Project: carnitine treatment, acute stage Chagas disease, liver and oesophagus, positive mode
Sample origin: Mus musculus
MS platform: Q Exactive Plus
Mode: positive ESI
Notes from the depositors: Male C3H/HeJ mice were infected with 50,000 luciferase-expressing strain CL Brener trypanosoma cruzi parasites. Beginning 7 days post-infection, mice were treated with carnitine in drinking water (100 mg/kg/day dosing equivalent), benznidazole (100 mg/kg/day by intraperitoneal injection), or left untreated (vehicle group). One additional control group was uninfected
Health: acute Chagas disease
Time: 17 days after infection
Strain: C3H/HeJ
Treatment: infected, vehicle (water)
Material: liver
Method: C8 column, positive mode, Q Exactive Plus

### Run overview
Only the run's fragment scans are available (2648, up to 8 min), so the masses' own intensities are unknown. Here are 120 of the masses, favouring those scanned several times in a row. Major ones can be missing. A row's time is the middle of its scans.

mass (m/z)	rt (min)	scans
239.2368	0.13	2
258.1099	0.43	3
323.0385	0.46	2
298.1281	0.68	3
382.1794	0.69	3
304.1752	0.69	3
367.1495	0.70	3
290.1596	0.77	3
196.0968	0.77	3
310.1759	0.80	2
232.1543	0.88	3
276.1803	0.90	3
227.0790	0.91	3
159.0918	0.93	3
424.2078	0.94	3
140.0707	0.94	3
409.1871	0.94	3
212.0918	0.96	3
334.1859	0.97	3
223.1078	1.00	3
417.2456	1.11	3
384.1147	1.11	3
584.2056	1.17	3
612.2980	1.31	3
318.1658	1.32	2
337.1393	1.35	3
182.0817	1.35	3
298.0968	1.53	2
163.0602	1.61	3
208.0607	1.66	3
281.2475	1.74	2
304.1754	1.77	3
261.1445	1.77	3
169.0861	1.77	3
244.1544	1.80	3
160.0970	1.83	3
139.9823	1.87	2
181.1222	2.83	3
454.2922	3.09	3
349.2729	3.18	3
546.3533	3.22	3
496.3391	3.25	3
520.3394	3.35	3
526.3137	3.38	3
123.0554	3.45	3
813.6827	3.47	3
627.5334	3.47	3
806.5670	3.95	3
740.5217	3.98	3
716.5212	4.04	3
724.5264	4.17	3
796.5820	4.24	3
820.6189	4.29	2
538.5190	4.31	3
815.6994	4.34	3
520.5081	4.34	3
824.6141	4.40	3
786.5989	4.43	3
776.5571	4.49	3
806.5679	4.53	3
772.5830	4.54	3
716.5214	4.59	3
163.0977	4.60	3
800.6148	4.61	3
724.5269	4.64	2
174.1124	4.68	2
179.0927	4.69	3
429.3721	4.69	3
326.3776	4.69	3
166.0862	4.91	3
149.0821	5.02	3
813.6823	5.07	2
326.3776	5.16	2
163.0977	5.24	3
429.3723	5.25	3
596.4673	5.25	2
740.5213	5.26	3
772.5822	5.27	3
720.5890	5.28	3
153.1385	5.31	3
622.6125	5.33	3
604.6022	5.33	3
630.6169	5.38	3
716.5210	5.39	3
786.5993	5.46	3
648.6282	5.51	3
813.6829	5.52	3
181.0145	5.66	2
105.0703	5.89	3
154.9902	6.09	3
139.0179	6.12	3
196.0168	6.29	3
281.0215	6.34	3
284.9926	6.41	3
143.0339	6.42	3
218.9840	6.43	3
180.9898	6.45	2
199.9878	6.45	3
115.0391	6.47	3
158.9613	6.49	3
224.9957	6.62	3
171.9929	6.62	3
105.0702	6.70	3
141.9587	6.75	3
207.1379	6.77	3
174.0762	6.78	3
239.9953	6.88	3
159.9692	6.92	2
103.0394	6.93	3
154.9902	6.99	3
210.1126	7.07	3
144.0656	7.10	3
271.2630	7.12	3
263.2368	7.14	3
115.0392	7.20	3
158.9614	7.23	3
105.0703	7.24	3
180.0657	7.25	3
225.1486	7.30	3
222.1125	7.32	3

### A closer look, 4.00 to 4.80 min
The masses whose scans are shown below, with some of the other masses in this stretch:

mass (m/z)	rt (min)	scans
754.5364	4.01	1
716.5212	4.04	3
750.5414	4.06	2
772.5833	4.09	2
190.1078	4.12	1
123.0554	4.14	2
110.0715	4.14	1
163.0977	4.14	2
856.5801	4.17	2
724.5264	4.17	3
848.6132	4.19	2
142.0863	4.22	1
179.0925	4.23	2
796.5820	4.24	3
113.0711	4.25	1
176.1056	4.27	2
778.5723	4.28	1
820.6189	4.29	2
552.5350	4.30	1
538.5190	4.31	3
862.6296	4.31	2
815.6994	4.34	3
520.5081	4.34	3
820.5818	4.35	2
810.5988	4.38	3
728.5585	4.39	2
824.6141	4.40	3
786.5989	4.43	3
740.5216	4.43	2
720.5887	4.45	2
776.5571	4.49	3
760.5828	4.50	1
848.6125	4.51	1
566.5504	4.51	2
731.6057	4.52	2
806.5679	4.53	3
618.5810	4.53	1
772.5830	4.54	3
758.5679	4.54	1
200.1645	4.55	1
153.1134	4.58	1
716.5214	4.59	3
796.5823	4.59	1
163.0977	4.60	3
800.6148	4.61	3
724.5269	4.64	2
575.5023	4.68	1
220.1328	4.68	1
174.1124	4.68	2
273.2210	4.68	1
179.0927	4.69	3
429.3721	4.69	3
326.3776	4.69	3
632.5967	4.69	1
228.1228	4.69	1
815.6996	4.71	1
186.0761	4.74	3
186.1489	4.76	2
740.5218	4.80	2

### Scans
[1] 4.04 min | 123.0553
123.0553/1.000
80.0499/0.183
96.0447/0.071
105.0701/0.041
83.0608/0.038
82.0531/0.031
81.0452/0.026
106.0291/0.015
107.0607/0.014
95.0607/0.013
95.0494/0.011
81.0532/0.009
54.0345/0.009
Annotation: Composition C6H7N2O+; not identified further. Likely class: Pyridines and derivatives.
Peak formulas, by exact mass: 54.0345 C3H4N+ (loss of C3H3NO); 80.0499 C5H6N+ (loss of HNCO); 81.0452 C4H5N2+ (loss of C2H2O); 95.0607 C5H7N2+ (loss of CO); 96.0447 C5H6NO+ (loss of HCN); 106.0291 C6H4NO+ (loss of NH3); 123.0553 C6H7N2O+ (precursor)

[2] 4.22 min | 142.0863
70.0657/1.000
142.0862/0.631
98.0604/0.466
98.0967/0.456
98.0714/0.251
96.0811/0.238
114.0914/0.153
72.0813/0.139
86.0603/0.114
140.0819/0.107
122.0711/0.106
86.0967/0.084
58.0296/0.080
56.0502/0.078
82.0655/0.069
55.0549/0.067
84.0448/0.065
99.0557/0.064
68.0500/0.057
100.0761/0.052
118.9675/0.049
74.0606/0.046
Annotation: Composition C7H12NO2+; not identified further.
Peak formulas, by exact mass: 55.0549 C4H7+ (loss of C3H5NO2); 56.0502 C3H6N+ (loss of C4H6O2); 58.0296 C2H4NO+ (loss of C5H8O); 68.0500 C4H6N+ (loss of C3H6O2); 70.0657 C4H8N+ (loss of C3H4O2); 72.0813 C4H10N+ (loss of C3H2O2); 74.0606 C3H8NO+ (loss of C4H4O); 82.0655 C5H8N+ (loss of C2H4O2); 84.0448 C4H6NO+ (loss of C3H6O); 86.0603 C4H8NO+ (loss of C3H4O); 86.0967 C5H12N+ (loss of C2O2); 96.0811 C6H10N+ (loss of CH2O2); 98.0604 C5H8NO+ (loss of C2H4O); 98.0967 C6H12N+ (loss of CO2); 100.0761 C5H10NO+ (loss of C2H2O); 114.0914 C6H12NO+ (loss of CO); 142.0862 C7H12NO2+ (precursor)

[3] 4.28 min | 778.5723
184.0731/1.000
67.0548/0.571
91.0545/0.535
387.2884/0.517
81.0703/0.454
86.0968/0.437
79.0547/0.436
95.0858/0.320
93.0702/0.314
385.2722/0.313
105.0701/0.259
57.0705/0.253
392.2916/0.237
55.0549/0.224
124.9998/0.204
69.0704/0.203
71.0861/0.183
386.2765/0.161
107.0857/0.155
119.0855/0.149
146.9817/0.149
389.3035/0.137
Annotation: Ion C45H81NO7P+, likely [M+H]+ of C45H80NO7P; structure open.
Peak formulas, by exact mass: 55.0549 C4H7+; 57.0705 C4H9+; 67.0548 C5H7+; 69.0704 C5H9+; 71.0861 C5H11+; 79.0547 C6H7+; 81.0703 C6H9+; 86.0968 C5H12N+; 91.0545 C7H7+; 93.0702 C7H9+; 95.0858 C7H11+; 105.0701 C8H9+; 107.0857 C8H11+; 119.0855 C9H11+; 124.9998 C2H6O4P+; 184.0731 C5H15NO4P+; 385.2722 C18H42O6P+; 392.2916 C20H43NO4P+

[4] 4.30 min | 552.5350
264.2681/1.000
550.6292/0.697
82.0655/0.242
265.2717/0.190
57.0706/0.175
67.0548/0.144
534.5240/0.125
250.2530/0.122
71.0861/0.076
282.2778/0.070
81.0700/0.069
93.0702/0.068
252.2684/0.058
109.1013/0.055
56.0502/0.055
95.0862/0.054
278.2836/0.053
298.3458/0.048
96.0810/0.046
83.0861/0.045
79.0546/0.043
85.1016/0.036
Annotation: Cer 18:1;O2/17:0, C35H69NO3, [M+H]+; ceramide by its class-specific fragments.
Peak formulas, by exact mass: 56.0502 C3H6N+; 57.0706 C4H9+; 67.0548 C5H7+; 71.0861 C5H11+; 79.0546 C6H7+; 81.0700 C6H9+; 82.0655 C5H8N+; 83.0861 C6H11+; 93.0702 C7H9+; 95.0862 C7H11+; 96.0810 C6H10N+; 109.1013 C8H13+; 250.2530 C17H32N+; 252.2684 C17H34N+; 264.2681 C18H34N+; 278.2836 C19H36N+; 534.5240 C35H68NO2+ (loss of H2O)

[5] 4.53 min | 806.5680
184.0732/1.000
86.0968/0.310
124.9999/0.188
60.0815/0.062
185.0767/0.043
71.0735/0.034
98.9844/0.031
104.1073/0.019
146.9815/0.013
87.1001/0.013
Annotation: Lipid: PC 38:6 (C46H80NO8P, [M+H]+).
Peak formulas, by exact mass: 60.0815 C3H10N+; 86.0968 C5H12N+; 124.9999 C2H6O4P+; 184.0732 C5H15NO4P+

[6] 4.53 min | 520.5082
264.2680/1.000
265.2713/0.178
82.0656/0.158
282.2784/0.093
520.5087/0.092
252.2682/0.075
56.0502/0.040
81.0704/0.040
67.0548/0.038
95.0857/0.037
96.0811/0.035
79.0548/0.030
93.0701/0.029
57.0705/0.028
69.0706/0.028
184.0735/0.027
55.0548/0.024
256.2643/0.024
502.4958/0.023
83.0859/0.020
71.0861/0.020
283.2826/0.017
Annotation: Cer 18:1;O2/16:0, C34H67NO3, [M+H-H2O]+; ceramide by its class-specific fragments.
Peak formulas, by exact mass: 56.0502 C3H6N+; 82.0656 C5H8N+; 252.2682 C17H34N+; 264.2680 C18H34N+; 520.5087 C34H66NO2+ (precursor)

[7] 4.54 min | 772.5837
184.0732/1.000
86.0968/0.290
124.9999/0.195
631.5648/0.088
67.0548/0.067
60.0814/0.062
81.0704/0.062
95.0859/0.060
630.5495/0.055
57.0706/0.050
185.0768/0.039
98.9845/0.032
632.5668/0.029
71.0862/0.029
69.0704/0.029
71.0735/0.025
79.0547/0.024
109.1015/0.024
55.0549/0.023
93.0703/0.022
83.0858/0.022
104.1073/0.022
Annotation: Composition C43H83NO8P+; not identified further. Likely class: Glycerophospholipids.
Peak formulas, by exact mass: 57.0706 C4H9+; 60.0814 C3H10N+; 67.0548 C5H7+; 81.0704 C6H9+; 86.0968 C5H12N+; 95.0859 C7H11+; 124.9999 C2H6O4P+; 184.0732 C5H15NO4P+; 630.5495 C40H72NO4+; 631.5648 C41H75O4+

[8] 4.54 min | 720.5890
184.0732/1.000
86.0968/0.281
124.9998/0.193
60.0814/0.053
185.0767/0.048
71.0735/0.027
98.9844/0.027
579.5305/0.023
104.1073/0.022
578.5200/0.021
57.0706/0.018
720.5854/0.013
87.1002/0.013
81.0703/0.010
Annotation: Level 3: PC O-32:0 | C40H82NO7P | [M+H]+. Sum composition; the individual chains are not resolved.
Peak formulas, by exact mass: 60.0814 C3H10N+; 86.0968 C5H12N+; 124.9998 C2H6O4P+; 184.0732 C5H15NO4P+; 720.5854 C40H83NO7P+ (precursor)

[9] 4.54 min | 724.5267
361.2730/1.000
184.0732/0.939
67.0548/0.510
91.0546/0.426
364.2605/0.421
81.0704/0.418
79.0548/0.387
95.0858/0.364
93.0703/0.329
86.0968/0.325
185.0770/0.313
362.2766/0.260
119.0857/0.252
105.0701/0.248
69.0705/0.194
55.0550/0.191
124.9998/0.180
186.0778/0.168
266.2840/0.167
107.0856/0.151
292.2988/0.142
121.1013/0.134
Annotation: Composition C41H75NO7P+; not identified further.
Peak formulas, by exact mass: 55.0550 C4H7+; 67.0548 C5H7+; 69.0705 C5H9+; 79.0548 C6H7+; 81.0704 C6H9+; 86.0968 C5H12N+; 91.0546 C7H7+; 93.0703 C7H9+; 95.0858 C7H11+; 105.0701 C8H9+; 107.0856 C8H11+; 119.0857 C9H11+; 121.1013 C9H13+; 124.9998 C2H6O4P+; 184.0732 C5H15NO4P+; 266.2840 C18H36N+; 361.2730 C23H37O3+; 364.2605 C18H39NO4P+

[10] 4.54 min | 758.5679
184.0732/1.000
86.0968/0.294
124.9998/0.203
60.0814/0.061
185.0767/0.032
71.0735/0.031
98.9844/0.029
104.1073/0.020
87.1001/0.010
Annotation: PC 34:2, C42H80NO8P, [M+H]+; phosphatidylcholine by its class-specific fragments.
Peak formulas, by exact mass: 60.0814 C3H10N+; 86.0968 C5H12N+; 124.9998 C2H6O4P+; 184.0732 C5H15NO4P+

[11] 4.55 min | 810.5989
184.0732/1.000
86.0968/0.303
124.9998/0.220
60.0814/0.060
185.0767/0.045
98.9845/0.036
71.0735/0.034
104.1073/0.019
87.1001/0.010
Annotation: phosphatidylcholine; PC 38:4; C46H84NO8P; [M+H]+.
Peak formulas, by exact mass: 60.0814 C3H10N+; 86.0968 C5H12N+; 124.9998 C2H6O4P+; 184.0732 C5H15NO4P+

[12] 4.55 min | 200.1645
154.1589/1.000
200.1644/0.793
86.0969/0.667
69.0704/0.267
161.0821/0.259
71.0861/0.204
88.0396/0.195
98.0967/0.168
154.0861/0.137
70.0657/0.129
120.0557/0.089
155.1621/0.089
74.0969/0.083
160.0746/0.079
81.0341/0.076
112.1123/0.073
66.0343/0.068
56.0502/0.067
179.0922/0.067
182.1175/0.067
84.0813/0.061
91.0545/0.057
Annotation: Ion C11H22NO2+, likely [M+H]+ of C11H21NO2; structure open.
Peak formulas, by exact mass: 56.0502 C3H6N+; 66.0343 C4H4N+; 69.0704 C5H9+; 70.0657 C4H8N+; 71.0861 C5H11+; 74.0969 C4H12N+; 81.0341 C5H5O+; 84.0813 C5H10N+; 86.0969 C5H12N+; 88.0396 C3H6NO2+; 91.0545 C7H7+; 98.0967 C6H12N+; 112.1123 C7H14N+ (loss of C4H8O2); 154.1589 C10H20N+ (loss of CH2O2); 200.1644 C11H22NO2+ (precursor)

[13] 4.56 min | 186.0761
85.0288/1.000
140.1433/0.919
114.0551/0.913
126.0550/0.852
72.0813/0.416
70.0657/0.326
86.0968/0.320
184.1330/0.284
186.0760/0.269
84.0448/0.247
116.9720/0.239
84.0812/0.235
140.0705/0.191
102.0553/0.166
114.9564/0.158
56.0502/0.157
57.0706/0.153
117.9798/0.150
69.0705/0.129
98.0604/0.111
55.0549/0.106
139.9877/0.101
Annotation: Composition C8H12NO4+; not identified further.
Peak formulas, by exact mass: 55.0549 C4H7+; 56.0502 C3H6N+; 57.0706 C4H9+; 69.0705 C5H9+; 70.0657 C4H8N+; 72.0813 C4H10N+; 84.0448 C4H6NO+; 84.0812 C5H10N+; 85.0288 C4H5O2+; 86.0968 C5H12N+ (loss of C3O4); 98.0604 C5H8NO+ (loss of C3H4O3); 102.0553 C4H8NO2+ (loss of C4H4O2); 114.0551 C5H8NO2+ (loss of C3H4O2); 126.0550 C6H8NO2+ (loss of C2H4O2); 140.0705 C7H10NO2+ (loss of CH2O2); 186.0760 C8H12NO4+ (precursor)

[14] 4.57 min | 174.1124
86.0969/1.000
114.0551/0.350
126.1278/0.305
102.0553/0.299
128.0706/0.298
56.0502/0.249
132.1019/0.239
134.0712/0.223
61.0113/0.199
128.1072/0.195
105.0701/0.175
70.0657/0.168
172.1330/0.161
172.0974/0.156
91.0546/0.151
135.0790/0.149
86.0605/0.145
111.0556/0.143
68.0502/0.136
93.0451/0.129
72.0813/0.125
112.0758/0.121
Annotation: Ion C8H16NO3+, likely [M+H]+ of C8H15NO3; structure open.
Peak formulas, by exact mass: 56.0502 C3H6N+; 68.0502 C4H6N+; 70.0657 C4H8N+; 72.0813 C4H10N+; 86.0605 C4H8NO+ (loss of C4H8O2); 86.0969 C5H12N+ (loss of C3H4O3); 91.0546 C7H7+; 102.0553 C4H8NO2+ (loss of C4H8O); 112.0758 C6H10NO+ (loss of C2H6O2); 114.0551 C5H8NO2+ (loss of C3H8O); 128.0706 C6H10NO2+ (loss of C2H6O); 128.1072 C7H14NO+ (loss of CH2O2); 132.1019 C6H14NO2+ (loss of C2H2O)
Ranked candidates for C8H15NO3 [M+H]+: N-acetyl-l-leucine, CC(=O)NC(CC(C)C)C(=O)O: 48%; N-Acetyl-allo-isoleucine, CCC(C)C(NC(C)=O)C(=O)O: 4%; N-acetyl-d-norleucine, CCCCC(NC(C)=O)C(=O)O: 4%; something else: 44%

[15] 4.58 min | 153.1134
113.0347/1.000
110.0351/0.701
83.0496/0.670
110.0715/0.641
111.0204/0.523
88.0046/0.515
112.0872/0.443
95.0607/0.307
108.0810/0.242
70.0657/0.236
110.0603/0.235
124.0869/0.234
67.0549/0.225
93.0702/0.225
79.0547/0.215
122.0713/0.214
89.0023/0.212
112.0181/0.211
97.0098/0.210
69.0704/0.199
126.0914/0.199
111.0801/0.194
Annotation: Ion formula probably C7H13N4+.

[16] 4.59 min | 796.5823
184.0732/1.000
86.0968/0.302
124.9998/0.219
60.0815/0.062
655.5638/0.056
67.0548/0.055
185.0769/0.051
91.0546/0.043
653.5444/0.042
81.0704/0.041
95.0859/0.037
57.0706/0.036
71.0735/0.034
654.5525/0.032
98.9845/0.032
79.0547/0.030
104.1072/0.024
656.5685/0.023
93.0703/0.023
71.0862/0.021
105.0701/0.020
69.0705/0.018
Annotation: Composition C45H83NO8P+; not identified further. Likely class: Glycerophospholipids.
Peak formulas, by exact mass: 60.0815 C3H10N+; 67.0548 C5H7+; 81.0704 C6H9+; 86.0968 C5H12N+; 91.0546 C7H7+; 124.9998 C2H6O4P+; 184.0732 C5H15NO4P+

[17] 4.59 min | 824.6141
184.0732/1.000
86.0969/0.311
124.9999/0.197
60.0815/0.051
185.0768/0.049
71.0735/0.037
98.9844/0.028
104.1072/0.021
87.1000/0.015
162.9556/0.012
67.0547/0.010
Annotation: Composition C47H87NO8P+; not identified further. Likely class: Glycerophospholipids.
Peak formulas, by exact mass: 60.0815 C3H10N+; 86.0969 C5H12N+; 124.9999 C2H6O4P+; 184.0732 C5H15NO4P+

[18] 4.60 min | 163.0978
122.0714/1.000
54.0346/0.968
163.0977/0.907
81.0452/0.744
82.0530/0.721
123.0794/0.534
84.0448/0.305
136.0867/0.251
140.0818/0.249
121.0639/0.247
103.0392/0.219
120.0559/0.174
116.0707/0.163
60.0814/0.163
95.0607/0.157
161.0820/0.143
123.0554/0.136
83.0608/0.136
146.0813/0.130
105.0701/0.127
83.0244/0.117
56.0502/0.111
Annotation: Composition C8H11N4+; not identified further.
Peak formulas, by exact mass: 54.0346 C3H4N+; 56.0502 C3H6N+; 81.0452 C4H5N2+ (loss of C4H6N2); 83.0608 C4H7N2+ (loss of C4H4N2); 95.0607 C5H7N2+ (loss of C3H4N2); 120.0559 C6H6N3+ (loss of C2H5N); 121.0639 C6H7N3+•; 122.0714 C6H8N3+ (loss of C2H3N); 123.0794 C6H9N3+•; 136.0867 C7H10N3+ (loss of HCN); 163.0977 C8H11N4+ (precursor)

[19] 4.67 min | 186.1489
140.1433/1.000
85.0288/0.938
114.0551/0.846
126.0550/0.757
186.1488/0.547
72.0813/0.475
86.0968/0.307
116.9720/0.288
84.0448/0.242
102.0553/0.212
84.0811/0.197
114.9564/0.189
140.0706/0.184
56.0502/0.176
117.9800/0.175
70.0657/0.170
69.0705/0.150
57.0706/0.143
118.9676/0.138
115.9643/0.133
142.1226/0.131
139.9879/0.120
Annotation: Ion C10H20NO2+, likely [M+H]+ of C10H19NO2; structure open.
Peak formulas, by exact mass: 56.0502 C3H6N+; 57.0706 C4H9+; 69.0705 C5H9+; 70.0657 C4H8N+; 72.0813 C4H10N+; 84.0448 C4H6NO+; 84.0811 C5H10N+; 85.0288 C4H5O2+; 86.0968 C5H12N+; 102.0553 C4H8NO2+ (loss of C6H12); 114.0551 C5H8NO2+ (loss of C5H12); 140.1433 C9H18N+ (loss of CH2O2); 142.1226 C8H16NO+ (loss of C2H4O); 186.1488 C10H20NO2+ (precursor)

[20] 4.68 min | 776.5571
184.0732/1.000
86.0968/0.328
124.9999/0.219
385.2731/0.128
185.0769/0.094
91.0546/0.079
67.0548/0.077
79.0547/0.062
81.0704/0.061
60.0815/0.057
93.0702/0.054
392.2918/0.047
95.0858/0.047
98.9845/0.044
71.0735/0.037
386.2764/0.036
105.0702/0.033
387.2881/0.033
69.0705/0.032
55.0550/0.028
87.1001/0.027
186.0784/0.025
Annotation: Ion formula probably C45H79NO7P+. Likely class: Glycerophospholipids.
Peak formulas, by exact mass: 60.0815 C3H10N+; 67.0548 C5H7+; 79.0547 C6H7+; 81.0704 C6H9+; 86.0968 C5H12N+; 91.0546 C7H7+; 93.0702 C7H9+; 95.0858 C7H11+; 98.9845 H4O4P+; 124.9999 C2H6O4P+; 184.0732 C5H15NO4P+; 392.2918 C20H43NO4P+

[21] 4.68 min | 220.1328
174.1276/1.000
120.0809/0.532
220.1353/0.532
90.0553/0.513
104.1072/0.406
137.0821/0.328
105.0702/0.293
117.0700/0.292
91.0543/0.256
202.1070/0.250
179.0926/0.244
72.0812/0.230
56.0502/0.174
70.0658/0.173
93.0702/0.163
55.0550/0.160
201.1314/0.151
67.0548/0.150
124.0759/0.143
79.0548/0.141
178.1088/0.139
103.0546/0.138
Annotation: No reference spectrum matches. Formula candidates: C13H18NO2+, score 0.86. The first would be C13H17NO2 as [M+H]+. If C13H18NO2+: fragment formulas: 174.1276 C12H16N+, 124.0759 C7H10NO+, 120.0809 C8H10N+, 117.0700 C9H9+, 105.0702 C8H9+, 104.1072 C5H14NO+, 103.0546 C8H7+, 93.0702 C7H9+, 91.0543 C7H7+, 90.0553 C3H8NO2+, 79.0548 C6H7+, 72.0812 C4H10N+, 70.0658 C4H8N+, 67.0548 C5H7+, 56.0502 C3H6N+, 55.0550 C4H7+. Losses from the precursor: CH2O2 to 174.1276.

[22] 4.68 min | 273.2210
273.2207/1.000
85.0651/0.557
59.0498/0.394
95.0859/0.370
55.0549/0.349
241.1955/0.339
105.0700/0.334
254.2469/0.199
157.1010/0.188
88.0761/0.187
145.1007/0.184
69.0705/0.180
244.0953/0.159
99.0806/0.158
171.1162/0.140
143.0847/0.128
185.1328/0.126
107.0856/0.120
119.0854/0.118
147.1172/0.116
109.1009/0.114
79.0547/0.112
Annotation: Composition C19H29O+; not identified further.
Peak formulas, by exact mass: 55.0549 C4H7+; 59.0498 C3H7O+; 69.0705 C5H9+; 79.0547 C6H7+; 85.0651 C5H9O+; 95.0859 C7H11+; 99.0806 C6H11O+; 105.0700 C8H9+; 107.0856 C8H11+; 109.1009 C8H13+; 119.0854 C9H11+; 145.1007 C11H13+; 147.1172 C11H15+; 157.1010 C12H13+; 171.1162 C13H15+; 185.1328 C14H17+ (loss of C5H12O); 241.1955 C18H25+ (loss of CH4O); 273.2207 C19H29O+ (precursor)

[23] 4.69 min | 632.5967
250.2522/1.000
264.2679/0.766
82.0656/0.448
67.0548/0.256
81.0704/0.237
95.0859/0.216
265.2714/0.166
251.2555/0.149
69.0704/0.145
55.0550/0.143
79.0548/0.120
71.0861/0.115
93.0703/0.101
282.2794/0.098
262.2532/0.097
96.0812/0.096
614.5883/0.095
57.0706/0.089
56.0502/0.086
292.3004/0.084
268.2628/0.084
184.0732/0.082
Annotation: ceramide; Cer 41:3;O2; C41H77NO3; [M+H]+.
Peak formulas, by exact mass: 55.0550 C4H7+; 56.0502 C3H6N+; 57.0706 C4H9+; 67.0548 C5H7+; 69.0704 C5H9+; 71.0861 C5H11+; 79.0548 C6H7+; 81.0704 C6H9+; 82.0656 C5H8N+; 93.0703 C7H9+; 95.0859 C7H11+; 96.0812 C6H10N+; 262.2532 C18H32N+; 264.2679 C18H34N+; 268.2628 C17H34NO+; 282.2794 C18H36NO+; 292.3004 C20H38N+; 614.5883 C41H76NO2+ (loss of H2O)

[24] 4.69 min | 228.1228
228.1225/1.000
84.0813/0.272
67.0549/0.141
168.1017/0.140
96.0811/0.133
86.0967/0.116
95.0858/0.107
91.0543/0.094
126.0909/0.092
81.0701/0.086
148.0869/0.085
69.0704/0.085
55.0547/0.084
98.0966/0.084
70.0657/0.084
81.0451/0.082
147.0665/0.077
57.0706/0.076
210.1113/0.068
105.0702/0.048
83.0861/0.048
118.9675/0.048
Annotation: Composition C11H18NO4+; not identified further.
Peak formulas, by exact mass: 55.0547 C4H7+; 57.0706 C4H9+; 67.0549 C5H7+; 69.0704 C5H9+; 70.0657 C4H8N+; 81.0701 C6H9+; 83.0861 C6H11+; 84.0813 C5H10N+; 86.0967 C5H12N+; 91.0543 C7H7+; 95.0858 C7H11+; 96.0811 C6H10N+; 98.0966 C6H12N+; 105.0702 C8H9+; 126.0909 C7H12NO+; 147.0665 C6H11O4+ (loss of C5H7N); 168.1017 C9H14NO2+ (loss of C2H4O2); 228.1225 C11H18NO4+ (precursor)

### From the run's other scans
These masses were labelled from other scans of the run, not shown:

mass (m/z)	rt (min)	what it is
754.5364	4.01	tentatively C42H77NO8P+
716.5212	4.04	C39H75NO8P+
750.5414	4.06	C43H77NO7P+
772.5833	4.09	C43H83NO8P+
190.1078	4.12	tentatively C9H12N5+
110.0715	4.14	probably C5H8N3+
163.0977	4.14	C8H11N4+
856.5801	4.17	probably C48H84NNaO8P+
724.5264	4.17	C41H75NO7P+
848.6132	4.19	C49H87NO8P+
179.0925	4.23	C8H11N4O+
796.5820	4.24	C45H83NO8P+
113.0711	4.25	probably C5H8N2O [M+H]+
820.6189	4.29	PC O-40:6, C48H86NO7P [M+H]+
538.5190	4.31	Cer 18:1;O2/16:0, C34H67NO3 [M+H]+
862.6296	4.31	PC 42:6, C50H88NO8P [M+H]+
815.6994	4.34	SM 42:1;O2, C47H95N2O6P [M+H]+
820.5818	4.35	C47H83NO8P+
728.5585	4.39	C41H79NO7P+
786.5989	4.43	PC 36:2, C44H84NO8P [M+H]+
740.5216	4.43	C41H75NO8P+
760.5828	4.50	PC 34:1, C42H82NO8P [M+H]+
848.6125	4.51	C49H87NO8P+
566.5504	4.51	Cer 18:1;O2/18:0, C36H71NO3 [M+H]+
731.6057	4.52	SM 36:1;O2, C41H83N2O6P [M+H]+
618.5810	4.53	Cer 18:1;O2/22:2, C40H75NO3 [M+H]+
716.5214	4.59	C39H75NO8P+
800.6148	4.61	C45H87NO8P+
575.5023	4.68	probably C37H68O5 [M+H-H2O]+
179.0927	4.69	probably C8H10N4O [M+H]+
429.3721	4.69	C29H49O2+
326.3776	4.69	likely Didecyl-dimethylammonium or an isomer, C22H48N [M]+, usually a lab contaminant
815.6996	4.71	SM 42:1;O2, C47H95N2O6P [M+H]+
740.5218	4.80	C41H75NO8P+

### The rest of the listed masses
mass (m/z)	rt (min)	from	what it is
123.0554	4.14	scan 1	C6H7N2O+
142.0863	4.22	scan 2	C7H12NO2+
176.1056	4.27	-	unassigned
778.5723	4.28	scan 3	probably C45H80NO7P [M+H]+
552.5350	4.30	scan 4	Cer 18:1;O2/17:0, C35H69NO3 [M+H]+
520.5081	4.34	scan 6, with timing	probably [M+H-H2O]+ of the molecule that gives 538.5190 (Cer 18:1;O2/16:0)
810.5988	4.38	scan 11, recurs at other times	PC 38:4, C46H84NO8P [M+H]+ (perhaps background, or a peak's tail)
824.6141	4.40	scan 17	C47H87NO8P+
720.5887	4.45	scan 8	PC O-32:0, C40H82NO7P [M+H]+
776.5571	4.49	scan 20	tentatively C45H79NO7P+
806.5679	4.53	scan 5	PC 38:6, C46H80NO8P [M+H]+
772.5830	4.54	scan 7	C43H83NO8P+
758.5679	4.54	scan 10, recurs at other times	PC 34:2, C42H80NO8P [M+H]+ (perhaps background, or a peak's tail)
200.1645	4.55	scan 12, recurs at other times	probably C11H21NO2 [M+H]+ (perhaps background, or a peak's tail)
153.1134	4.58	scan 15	tentatively C7H13N4+
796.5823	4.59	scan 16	C45H83NO8P+
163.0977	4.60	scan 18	C8H11N4+
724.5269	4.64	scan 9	C41H75NO7P+
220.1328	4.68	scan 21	unassigned
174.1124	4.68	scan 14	probably C8H15NO3 [M+H]+
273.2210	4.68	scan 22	C19H29O+
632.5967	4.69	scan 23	Cer 41:3;O2, C41H77NO3 [M+H]+
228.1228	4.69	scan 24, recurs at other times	C11H18NO4+ (perhaps background, or a peak's tail)
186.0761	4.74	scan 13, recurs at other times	C8H12NO4+ (perhaps background, or a peak's tail)
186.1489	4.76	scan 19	probably C10H19NO2 [M+H]+

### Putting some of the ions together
- At 4.31 min, 2 masses probably come from one molecule, Cer 18:1;O2/16:0 (C34H67NO3): 538.5190 [M+H]+ and 520.5081 [M+H-H2O]+.